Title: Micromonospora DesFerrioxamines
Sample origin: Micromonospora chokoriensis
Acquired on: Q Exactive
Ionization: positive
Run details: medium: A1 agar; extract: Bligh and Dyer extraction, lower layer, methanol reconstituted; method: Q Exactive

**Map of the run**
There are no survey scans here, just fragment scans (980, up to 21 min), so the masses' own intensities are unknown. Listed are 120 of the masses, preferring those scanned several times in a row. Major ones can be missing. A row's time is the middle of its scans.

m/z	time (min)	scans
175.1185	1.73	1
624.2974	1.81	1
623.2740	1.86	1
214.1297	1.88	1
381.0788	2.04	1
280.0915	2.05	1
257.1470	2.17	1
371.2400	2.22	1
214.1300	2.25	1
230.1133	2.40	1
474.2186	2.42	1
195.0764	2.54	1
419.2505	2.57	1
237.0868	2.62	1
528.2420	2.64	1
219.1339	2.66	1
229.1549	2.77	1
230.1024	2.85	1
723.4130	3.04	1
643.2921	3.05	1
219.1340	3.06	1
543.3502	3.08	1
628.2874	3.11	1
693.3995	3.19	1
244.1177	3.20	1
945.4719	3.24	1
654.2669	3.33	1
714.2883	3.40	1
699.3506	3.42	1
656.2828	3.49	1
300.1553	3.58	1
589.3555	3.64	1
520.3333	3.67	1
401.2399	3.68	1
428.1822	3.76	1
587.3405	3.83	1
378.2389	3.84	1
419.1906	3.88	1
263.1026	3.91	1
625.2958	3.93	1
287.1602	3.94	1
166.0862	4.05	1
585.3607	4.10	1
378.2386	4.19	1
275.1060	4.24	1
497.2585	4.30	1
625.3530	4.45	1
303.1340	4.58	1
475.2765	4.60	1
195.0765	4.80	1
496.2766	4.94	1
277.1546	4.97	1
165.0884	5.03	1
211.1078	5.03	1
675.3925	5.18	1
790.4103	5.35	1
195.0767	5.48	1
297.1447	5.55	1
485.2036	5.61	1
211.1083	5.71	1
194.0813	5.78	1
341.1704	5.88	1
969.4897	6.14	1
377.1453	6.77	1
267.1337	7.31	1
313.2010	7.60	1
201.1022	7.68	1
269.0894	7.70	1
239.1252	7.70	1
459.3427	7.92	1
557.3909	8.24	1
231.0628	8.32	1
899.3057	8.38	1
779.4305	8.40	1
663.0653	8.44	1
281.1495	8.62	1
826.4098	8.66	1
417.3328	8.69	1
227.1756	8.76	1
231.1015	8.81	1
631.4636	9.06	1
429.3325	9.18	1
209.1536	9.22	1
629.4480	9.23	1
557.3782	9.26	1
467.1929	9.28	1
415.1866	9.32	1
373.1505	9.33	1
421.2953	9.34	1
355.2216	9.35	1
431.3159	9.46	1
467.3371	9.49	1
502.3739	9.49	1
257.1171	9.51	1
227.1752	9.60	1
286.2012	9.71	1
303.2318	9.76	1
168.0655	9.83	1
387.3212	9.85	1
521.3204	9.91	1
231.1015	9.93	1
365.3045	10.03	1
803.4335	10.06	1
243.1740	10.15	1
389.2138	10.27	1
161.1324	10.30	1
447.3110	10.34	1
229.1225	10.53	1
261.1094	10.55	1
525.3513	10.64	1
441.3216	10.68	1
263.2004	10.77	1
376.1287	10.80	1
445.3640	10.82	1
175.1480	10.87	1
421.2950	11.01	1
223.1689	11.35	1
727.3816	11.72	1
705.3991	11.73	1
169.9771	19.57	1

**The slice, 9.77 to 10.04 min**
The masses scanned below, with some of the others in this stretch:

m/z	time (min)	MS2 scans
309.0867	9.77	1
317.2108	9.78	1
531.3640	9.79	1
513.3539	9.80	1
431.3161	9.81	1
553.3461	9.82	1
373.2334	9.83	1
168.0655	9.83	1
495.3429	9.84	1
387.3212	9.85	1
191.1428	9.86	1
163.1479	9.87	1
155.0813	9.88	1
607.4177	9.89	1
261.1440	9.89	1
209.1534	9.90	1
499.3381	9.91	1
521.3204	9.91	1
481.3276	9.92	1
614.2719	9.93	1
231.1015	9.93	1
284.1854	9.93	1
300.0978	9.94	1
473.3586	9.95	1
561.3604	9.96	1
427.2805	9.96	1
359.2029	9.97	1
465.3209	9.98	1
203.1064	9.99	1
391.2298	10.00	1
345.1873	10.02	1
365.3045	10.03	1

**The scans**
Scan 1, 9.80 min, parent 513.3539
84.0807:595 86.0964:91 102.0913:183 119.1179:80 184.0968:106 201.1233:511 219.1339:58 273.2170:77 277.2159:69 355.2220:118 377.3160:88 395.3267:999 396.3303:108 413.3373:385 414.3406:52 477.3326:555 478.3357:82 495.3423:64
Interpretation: Best ion formula, uncertain: C27H49N2O7+. Estimated probability 0.79.
Peak assignments: 84.0807: C5H10N+; 86.0964: C5H12N+; 102.0913: C5H12NO+; 119.1179: C5H15N2O+; 184.0968: C9H14NO3+; 201.1233: C9H17N2O3+; 219.1339: C9H19N2O4+; 273.2170: C14H29N2O3+; 277.2159: C18H29O2+; 355.2220: C18H31N2O5+; 377.3160: C23H41N2O2+; 395.3267: C23H43N2O3+; 413.3373: C23H45N2O4+; 477.3326: C27H45N2O5+ (loss of 2 H2O); 495.3423: C27H47N2O6+ (loss of H2O)

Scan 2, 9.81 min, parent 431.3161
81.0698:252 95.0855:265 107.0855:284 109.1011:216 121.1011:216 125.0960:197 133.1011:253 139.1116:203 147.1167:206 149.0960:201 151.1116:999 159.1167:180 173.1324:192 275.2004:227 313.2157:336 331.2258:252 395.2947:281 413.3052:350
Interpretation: Composition C27H43O4+; not identified further. Estimated probability 0.97.
Peak assignments: 81.0698: C6H9+; 95.0855: C7H11+; 107.0855: C8H11+; 109.1011: C8H13+; 121.1011: C9H13+; 125.0960: C8H13O+; 133.1011: C10H13+; 139.1116: C9H15O+; 147.1167: C11H15+; 149.0960: C10H13O+; 151.1116: C10H15O+; 159.1167: C12H15+; 173.1324: C13H17+; 275.2004: C18H27O2+; 313.2157: C21H29O2+; 331.2258: C21H31O3+; 395.2947: C27H39O2+ (loss of 2 H2O); 413.3052: C27H41O3+ (loss of H2O)

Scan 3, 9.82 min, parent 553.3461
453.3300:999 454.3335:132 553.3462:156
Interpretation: Best ion formula, uncertain: C27H50N2NaO8+. Another ion of the same compound would help confirm this. Estimated probability 0.79.
Peak assignments: 453.3300: C23H46N2NaO5+; 553.3462: C27H50N2NaO8+ precursor

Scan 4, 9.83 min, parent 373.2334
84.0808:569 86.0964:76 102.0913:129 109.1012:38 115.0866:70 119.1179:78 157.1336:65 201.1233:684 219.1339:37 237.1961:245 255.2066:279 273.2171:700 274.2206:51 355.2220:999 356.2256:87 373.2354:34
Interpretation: Composition C18H33N2O6+; not identified further. Estimated probability 0.96.
Peak assignments: 84.0808: C5H10N+; 86.0964: C5H12N+; 102.0913: C5H12NO+; 115.0866: C5H11N2O+; 119.1179: C5H15N2O+; 157.1336: C8H17N2O+; 201.1233: C9H17N2O3+; 237.1961: C14H25N2O+; 255.2066: C14H27N2O2+; 273.2171: C14H29N2O3+; 355.2220: C18H31N2O5+ (loss of H2O); 373.2354: C18H33N2O6+ precursor

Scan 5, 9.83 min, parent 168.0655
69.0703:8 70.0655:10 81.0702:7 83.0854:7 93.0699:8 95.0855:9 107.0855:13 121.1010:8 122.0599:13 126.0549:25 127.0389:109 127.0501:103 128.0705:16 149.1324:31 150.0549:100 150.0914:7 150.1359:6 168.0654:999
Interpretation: Composition C8H10NO3+; not identified further. Estimated probability 0.99.
Peak assignments: 69.0703: C5H9+ (loss of C3HNO3); 70.0655: C4H8N+ (loss of C4H2O3); 81.0702: C6H9+ (loss of C2HNO3); 93.0699: C7H9+ (loss of CHNO3); 122.0599: C7H8NO+ (loss of CH2O2); 126.0549: C6H8NO2+ (loss of C2H2O); 127.0389: C6H7O3+ (loss of C2H3N); 150.0549: C8H8NO2+ (loss of H2O); 168.0654: C8H10NO3+ precursor

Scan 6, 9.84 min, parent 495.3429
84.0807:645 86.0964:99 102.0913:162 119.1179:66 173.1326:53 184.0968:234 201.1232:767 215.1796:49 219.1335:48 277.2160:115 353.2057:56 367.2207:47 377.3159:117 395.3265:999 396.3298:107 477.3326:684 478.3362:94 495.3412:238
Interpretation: Best ion formula, uncertain: C27H47N2O6+. Estimated probability 0.78.
Peak assignments: 84.0807: C5H10N+; 86.0964: C5H12N+; 102.0913: C5H12NO+; 119.1179: C5H15N2O+; 173.1326: C13H17+; 184.0968: C9H14NO3+; 201.1232: C9H17N2O3+; 215.1796: C16H23+; 219.1335: C9H19N2O4+; 277.2160: C18H29O2+; 377.3159: C23H41N2O2+; 395.3265: C23H43N2O3+; 477.3326: C27H45N2O5+ (loss of H2O); 495.3412: C27H47N2O6+ precursor

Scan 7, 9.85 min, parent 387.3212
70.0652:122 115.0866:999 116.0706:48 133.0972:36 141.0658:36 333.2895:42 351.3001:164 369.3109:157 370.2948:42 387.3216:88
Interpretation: Tentatively 3-hydroxyhexadecanoyl ornithine, CCCCCCCCCCCCCC(O)CC(=O)NC(CCCN)C(=O)O or a related isomer (C21H42N2O4, [M+H]+). Estimated probability 0.56. Likely class: Carboxylic acids and derivatives.
Peak assignments: 70.0652: C4H8N+; 115.0866: C5H11N2O+; 116.0706: C5H10NO2+; 333.2895: C21H37N2O+ (loss of 3 H2O); 351.3001: C21H39N2O2+ (loss of 2 H2O); 369.3109: C21H41N2O3+ (loss of H2O); 370.2948: C21H40NO4+ (loss of NH3); 387.3216: C21H43N2O4+ precursor

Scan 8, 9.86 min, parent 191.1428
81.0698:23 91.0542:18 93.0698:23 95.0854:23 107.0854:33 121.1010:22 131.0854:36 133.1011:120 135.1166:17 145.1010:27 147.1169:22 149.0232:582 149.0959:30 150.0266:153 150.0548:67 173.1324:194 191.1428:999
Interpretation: Composition C13H19O+; not identified further.

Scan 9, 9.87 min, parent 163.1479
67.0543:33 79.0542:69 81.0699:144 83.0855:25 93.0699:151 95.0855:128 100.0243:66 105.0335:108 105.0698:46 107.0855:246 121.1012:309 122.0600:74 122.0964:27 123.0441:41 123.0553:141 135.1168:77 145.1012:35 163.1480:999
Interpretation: Composition C12H19+; not identified further. Estimated probability 1.00.
Peak assignments: 67.0543: C5H7+ (loss of C7H12); 79.0542: C6H7+ (loss of C6H12); 81.0699: C6H9+ (loss of C6H10); 83.0855: C6H11+ (loss of C6H8); 93.0699: C7H9+ (loss of C5H10); 95.0855: C7H11+ (loss of C5H8); 105.0698: C8H9+ (loss of C4H10); 107.0855: C8H11+ (loss of C4H8); 121.1012: C9H13+ (loss of C3H6); 135.1168: C10H15+ (loss of C2H4); 163.1480: C12H19+ precursor

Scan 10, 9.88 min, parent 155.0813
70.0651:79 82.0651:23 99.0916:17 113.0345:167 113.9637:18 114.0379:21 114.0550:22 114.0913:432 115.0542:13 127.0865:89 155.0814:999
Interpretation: Composition C7H11N2O2+; not identified further.

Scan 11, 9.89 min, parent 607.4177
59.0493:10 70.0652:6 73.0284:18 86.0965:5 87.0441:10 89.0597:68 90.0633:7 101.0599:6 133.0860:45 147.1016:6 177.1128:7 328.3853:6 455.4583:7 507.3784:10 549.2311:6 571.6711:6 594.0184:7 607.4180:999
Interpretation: Best ion formula, uncertain: C33H60NaO8+. The call may need more than this one scan. Estimated probability 0.78.
Peak assignments: 59.0493: C3H7O+; 73.0284: C3H5O2+; 87.0441: C4H7O2+; 101.0599: C5H9O2+; 147.1016: C7H15O3+; 607.4180: C33H60NaO8+ precursor

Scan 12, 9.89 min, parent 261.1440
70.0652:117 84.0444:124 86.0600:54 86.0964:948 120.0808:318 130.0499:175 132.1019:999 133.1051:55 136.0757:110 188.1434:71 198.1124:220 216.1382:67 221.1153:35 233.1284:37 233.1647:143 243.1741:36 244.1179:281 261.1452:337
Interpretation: Tentatively gamma-Glutamylleucine, CC(C)CC(NC(=O)CCC(N)C(=O)O)C(=O)O or a related isomer (C11H20N2O5, [M+H]+). Estimated probability 0.67. Likely class: Carboxylic acids and derivatives.
Peak assignments: 70.0652: C4H8N+; 84.0444: C4H6NO+; 86.0600: C4H8NO+; 86.0964: C5H12N+; 120.0808: C8H10N+; 130.0499: C5H8NO3+; 132.1019: C6H14NO2+; 136.0757: C8H10NO+; 198.1124: C10H16NO3+ (loss of CH5NO2); 244.1179: C11H18NO5+ (loss of NH3); 261.1452: C11H21N2O5+ precursor
Structure candidates for C11H20N2O5 [M+H]+, most likely first: 24% gamma-Glutamylleucine, CC(C)CC(NC(=O)CCC(N)C(=O)O)C(=O)O; 19% gamma-Glu-Ile, CCC(C)C(NC(=O)CCC(N)C(=O)O)C(=O)O; 6% 2-[[(4S)-4-amino-4-carboxybutanoyl]amino]hexanoic acid, CCCCC(NC(=O)CCC(N)C(=O)O)C(=O)O; 51% not listed

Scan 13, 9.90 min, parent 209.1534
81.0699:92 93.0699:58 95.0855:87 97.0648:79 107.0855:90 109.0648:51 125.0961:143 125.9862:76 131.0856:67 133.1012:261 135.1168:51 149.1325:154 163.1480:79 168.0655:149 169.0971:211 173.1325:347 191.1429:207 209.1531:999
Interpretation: Losses from the precursor: H2O to 191.1429, 2 H2O to 173.1325, CH2O2 to 163.1480, C2H4O2 to 149.1325. Low-mass fragments fit 163.1480 C12H19+, 149.1325 C11H17+, 135.1168 C10H15+, 133.1012 C10H13+, 125.0961 C8H13O+, 109.0648 C7H9O+, 107.0855 C8H11+, 97.0648 C6H9O+, 95.0855 C7H11+, 93.0699 C7H9+, 81.0699 C6H9+.

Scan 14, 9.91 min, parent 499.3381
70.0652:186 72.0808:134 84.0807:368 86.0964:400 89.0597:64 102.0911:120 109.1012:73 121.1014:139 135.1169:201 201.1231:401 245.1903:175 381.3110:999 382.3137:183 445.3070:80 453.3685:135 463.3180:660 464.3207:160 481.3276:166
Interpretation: Best ion formula, uncertain: C26H47N2O7+. Estimated probability 0.81.
Peak assignments: 70.0652: C4H8N+; 72.0808: C4H10N+; 84.0807: C5H10N+; 86.0964: C5H12N+; 102.0911: C5H12NO+; 109.1012: C8H13+; 121.1014: C9H13+; 135.1169: C10H15+; 201.1231: C9H17N2O3+; 245.1903: C17H25O+; 381.3110: C22H41N2O3+; 445.3070: C26H41N2O4+ (loss of 3 H2O); 463.3180: C26H43N2O5+ (loss of 2 H2O); 481.3276: C26H45N2O6+ (loss of H2O)

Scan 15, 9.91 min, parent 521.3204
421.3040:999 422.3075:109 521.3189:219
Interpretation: Best ion formula, uncertain: C26H46N2NaO7+. Another ion of the same compound would help confirm this. Estimated probability 0.79.
Peak assignments: 421.3040: C22H42N2NaO4+; 521.3189: C26H46N2NaO7+ precursor

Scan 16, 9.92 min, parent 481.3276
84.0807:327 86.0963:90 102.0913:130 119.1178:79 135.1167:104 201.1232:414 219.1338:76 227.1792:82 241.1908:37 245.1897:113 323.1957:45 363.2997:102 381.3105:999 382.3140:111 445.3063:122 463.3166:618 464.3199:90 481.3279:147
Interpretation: Best ion formula, uncertain: C26H45N2O6+. Another ion of the same compound would help confirm this. Estimated probability 0.75.
Peak assignments: 84.0807: C5H10N+; 86.0963: C5H12N+; 102.0913: C5H12NO+; 119.1178: C5H15N2O+; 135.1167: C10H15+; 201.1232: C9H17N2O3+; 219.1338: C9H19N2O4+; 227.1792: C17H23+; 245.1897: C17H25O+; 323.1957: C17H27N2O4+; 363.2997: C22H39N2O2+; 381.3105: C22H41N2O3+; 445.3063: C26H41N2O4+ (loss of 2 H2O); 463.3166: C26H43N2O5+ (loss of H2O); 481.3279: C26H45N2O6+ precursor

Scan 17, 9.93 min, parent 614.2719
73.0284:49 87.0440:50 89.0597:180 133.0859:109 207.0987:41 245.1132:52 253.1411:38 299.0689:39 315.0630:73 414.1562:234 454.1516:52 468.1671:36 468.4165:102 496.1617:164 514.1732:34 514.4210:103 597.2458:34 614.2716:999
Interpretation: Losses from the precursor: NH3 to 597.2458. Low-mass fragments fit 133.0859 C6H13O3+, 89.0597 C4H9O2+, 87.0440 C4H7O2+, 73.0284 C3H5O2+. Commonly read as 133.0859 (polyethylene glycol unit), 89.0597 (polyethylene glycol unit), though other structures fit.

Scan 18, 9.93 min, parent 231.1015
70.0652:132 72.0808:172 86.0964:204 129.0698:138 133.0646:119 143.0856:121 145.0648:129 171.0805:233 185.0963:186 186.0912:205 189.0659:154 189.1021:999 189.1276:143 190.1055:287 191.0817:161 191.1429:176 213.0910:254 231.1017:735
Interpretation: Losses from the precursor: H2O to 213.0910, CH2O2 to 185.0963, C2H4O2 to 171.0805. Low-mass fragments fit 143.0856 C11H11+, 129.0698 C10H9+, 86.0964 C5H12N+, 72.0808 C4H10N+, 70.0652 C4H8N+. Commonly read as 86.0964 (leucine or isoleucine immonium), though other structures fit.

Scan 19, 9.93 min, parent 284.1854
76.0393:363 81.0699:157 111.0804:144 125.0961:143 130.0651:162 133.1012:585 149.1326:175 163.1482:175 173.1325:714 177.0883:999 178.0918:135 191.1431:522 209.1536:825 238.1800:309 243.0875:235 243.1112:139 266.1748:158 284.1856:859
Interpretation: Composition C15H26NO4+; not identified further. Estimated probability 0.97.
Peak assignments: 76.0393: C2H6NO2+; 81.0699: C6H9+; 111.0804: C7H11O+; 125.0961: C8H13O+; 130.0651: C9H8N+; 133.1012: C10H13+; 149.1326: C11H17+; 163.1482: C12H19+; 173.1325: C13H17+; 191.1431: C13H19O+ (loss of C2H7NO3); 209.1536: C13H21O2+ (loss of C2H5NO2); 238.1800: C14H24NO2+ (loss of CH2O2); 266.1748: C15H24NO3+ (loss of H2O); 284.1856: C15H26NO4+ precursor

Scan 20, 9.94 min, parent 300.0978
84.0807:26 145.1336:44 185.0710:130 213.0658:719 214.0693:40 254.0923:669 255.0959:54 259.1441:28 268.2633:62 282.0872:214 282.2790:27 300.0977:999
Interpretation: C15H14N3O4+; most likely C15H13N3O4 as [M+H]+. No structure assigned. Estimated probability 0.96.
Peak assignments: 185.0710: C11H9N2O+; 213.0658: C12H9N2O2+ (loss of C3H5NO2); 254.0923: C14H12N3O2+ (loss of CH2O2); 282.0872: C15H12N3O3+ (loss of H2O); 300.0977: C15H14N3O4+ precursor
Structure candidates for C15H13N3O4 [M+H]+, most likely first: 20% O=C(NC(CO)C(=O)O)c1cc2c(cn1)[nH]c1ccccc12 (in silico); 80% not listed

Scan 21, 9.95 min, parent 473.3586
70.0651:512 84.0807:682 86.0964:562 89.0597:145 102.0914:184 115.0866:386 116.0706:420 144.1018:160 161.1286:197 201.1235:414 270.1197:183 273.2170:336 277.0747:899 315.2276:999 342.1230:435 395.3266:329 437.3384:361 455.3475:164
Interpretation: Best ion formula, uncertain: C25H49N2O6+. Estimated probability 0.83.
Peak assignments: 70.0651: C4H8N+; 84.0807: C5H10N+; 86.0964: C5H12N+; 102.0914: C5H12NO+; 115.0866: C5H11N2O+; 116.0706: C5H10NO2+; 144.1018: C7H14NO2+; 161.1286: C7H17N2O2+; 201.1235: C9H17N2O3+; 273.2170: C14H29N2O3+; 315.2276: C16H31N2O4+; 395.3266: C23H43N2O3+ (loss of C2H6O3); 437.3384: C25H45N2O4+ (loss of 2 H2O); 455.3475: C25H47N2O5+ (loss of H2O)

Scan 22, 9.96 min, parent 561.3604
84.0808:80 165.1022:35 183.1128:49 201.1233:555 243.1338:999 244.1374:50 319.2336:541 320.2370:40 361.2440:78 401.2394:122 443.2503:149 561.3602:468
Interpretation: C25H48N6O8, seen as [M+H]+. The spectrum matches deferoxamine, CC(=O)N(O)CCCCCNC(=O)CCC(=O)N(O)CCCCCNC(=O)CCC(=O)N(O)CCCCCN (MSI level 2). Class: Organic acids and derivatives / Carboxylic acids and derivatives.
Peak assignments: 84.0808: C5H10N+; 165.1022: C9H13N2O+; 183.1128: C9H15N2O2+; 201.1233: C9H17N2O3+; 243.1338: C11H19N2O4+; 319.2336: C14H31N4O4+; 361.2440: C16H33N4O5+; 401.2394: C18H33N4O6+; 443.2503: C20H35N4O7+; 561.3602: C25H49N6O8+ precursor

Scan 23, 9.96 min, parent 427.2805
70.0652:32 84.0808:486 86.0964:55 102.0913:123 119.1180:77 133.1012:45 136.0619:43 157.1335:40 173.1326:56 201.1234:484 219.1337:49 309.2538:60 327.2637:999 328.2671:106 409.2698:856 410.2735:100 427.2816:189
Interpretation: Best ion formula, uncertain: C22H39N2O6+. Estimated probability 0.88.
Peak assignments: 84.0808: C5H10N+; 86.0964: C5H12N+; 102.0913: C5H12NO+; 119.1180: C5H15N2O+; 133.1012: C10H13+; 157.1335: C8H17N2O+; 173.1326: C13H17+; 201.1234: C9H17N2O3+; 219.1337: C9H19N2O4+; 309.2538: C18H33N2O2+; 327.2637: C18H35N2O3+; 409.2698: C22H37N2O5+ (loss of H2O); 427.2816: C22H39N2O6+ precursor

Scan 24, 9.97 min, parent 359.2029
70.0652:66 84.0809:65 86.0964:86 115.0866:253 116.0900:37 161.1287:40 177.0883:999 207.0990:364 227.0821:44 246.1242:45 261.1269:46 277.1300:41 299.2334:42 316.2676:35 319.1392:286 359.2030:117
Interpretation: Composition C14H27N6O5+; not identified further. Estimated probability 0.94. Likely class: Organonitrogen compounds. A better scan would help confirm this.
Peak assignments: 70.0652: C4H8N+; 84.0809: C5H10N+; 86.0964: C5H12N+; 115.0866: C5H11N2O+; 177.0883: C7H9N6+; 246.1242: C13H16N3O2+; 277.1300: C13H17N4O3+; 359.2030: C14H27N6O5+ precursor

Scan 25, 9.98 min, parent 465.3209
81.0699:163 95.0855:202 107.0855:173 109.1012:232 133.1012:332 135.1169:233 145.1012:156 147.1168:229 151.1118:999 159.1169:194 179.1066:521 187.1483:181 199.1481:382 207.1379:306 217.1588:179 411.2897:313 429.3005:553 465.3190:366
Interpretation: Composition C27H45O6+; not identified further. Estimated probability 0.98.
Peak assignments: 81.0699: C6H9+; 95.0855: C7H11+; 107.0855: C8H11+; 109.1012: C8H13+; 133.1012: C10H13+; 135.1169: C10H15+; 145.1012: C11H13+; 147.1168: C11H15+; 151.1118: C10H15O+; 159.1169: C12H15+; 179.1066: C11H15O2+; 187.1483: C14H19+; 199.1481: C15H19+; 207.1379: C13H19O2+; 217.1588: C15H21O+; 411.2897: C27H39O3+ (loss of 3 H2O); 429.3005: C27H41O4+ (loss of 2 H2O); 465.3190: C27H45O6+ precursor

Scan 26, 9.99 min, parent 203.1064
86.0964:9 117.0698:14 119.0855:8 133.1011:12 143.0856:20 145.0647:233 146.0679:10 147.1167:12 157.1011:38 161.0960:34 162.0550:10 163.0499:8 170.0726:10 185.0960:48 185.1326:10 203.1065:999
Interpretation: Composition C13H15O2+; not identified further. Estimated probability 0.98.
Peak assignments: 117.0698: C9H9+ (loss of C4H6O2); 133.1011: C10H13+ (loss of C3H2O2); 143.0856: C11H11+ (loss of C2H4O2); 145.0647: C10H9O+ (loss of C3H6O); 147.1167: C11H15+ (loss of C2O2); 157.1011: C12H13+ (loss of CH2O2); 161.0960: C11H13O+ (loss of C2H2O); 185.0960: C13H13O+ (loss of H2O); 203.1065: C13H15O2+ precursor

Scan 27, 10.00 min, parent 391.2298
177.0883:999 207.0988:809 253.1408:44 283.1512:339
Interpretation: [M+H]+ of Hexa(methoxymethyl)melamine (C15H30N6O6); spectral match. COCN(COC)c1nc(N(COC)COC)nc(N(COC)COC)n1. (Organic nitrogen compounds > Organonitrogen compounds).
Peak assignments: 177.0883: C7H9N6+; 207.0988: C8H11N6O+

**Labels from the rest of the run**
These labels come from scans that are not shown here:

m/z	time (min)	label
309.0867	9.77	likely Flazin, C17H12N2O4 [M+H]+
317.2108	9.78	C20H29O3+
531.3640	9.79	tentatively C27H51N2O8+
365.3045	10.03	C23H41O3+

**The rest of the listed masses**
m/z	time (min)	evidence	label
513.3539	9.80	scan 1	tentatively C27H49N2O7+
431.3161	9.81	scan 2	C27H43O4+
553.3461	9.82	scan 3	tentatively C27H50N2NaO8+
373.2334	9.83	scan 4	C18H33N2O6+
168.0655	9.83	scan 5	C8H10NO3+
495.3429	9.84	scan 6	tentatively C27H47N2O6+
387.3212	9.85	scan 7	tentatively 3-hydroxyhexadecanoyl ornithine or an isomer, C21H42N2O4 [M+H]+
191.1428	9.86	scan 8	probably C13H19O+
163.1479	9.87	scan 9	C12H19+
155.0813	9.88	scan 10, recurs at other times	probably C7H11N2O2+ (perhaps background, or a peak's tail)
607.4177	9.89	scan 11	tentatively C33H60NaO8+
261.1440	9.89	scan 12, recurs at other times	tentatively gamma-Glutamylleucine or an isomer, C11H20N2O5 [M+H]+ (perhaps background, or a peak's tail)
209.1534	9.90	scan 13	unassigned
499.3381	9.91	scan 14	tentatively C26H47N2O7+
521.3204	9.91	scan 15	tentatively C26H46N2NaO7+
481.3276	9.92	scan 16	tentatively C26H45N2O6+
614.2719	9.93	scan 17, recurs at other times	unassigned (perhaps background, or a peak's tail)
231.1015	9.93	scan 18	unassigned
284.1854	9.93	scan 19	C15H26NO4+
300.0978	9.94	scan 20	probably C15H13N3O4 [M+H]+
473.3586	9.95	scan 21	tentatively C25H49N2O6+
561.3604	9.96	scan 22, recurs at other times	putatively deferoxamine, C25H48N6O8 [M+H]+ (perhaps background, or a peak's tail)
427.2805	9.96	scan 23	tentatively C22H39N2O6+
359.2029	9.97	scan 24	probably C14H27N6O5+
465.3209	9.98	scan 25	C27H45O6+
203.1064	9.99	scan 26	C13H15O2+
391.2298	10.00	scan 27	putatively Hexa(methoxymethyl)melamine, C15H30N6O6 [M+H]+, usually a lab contaminant
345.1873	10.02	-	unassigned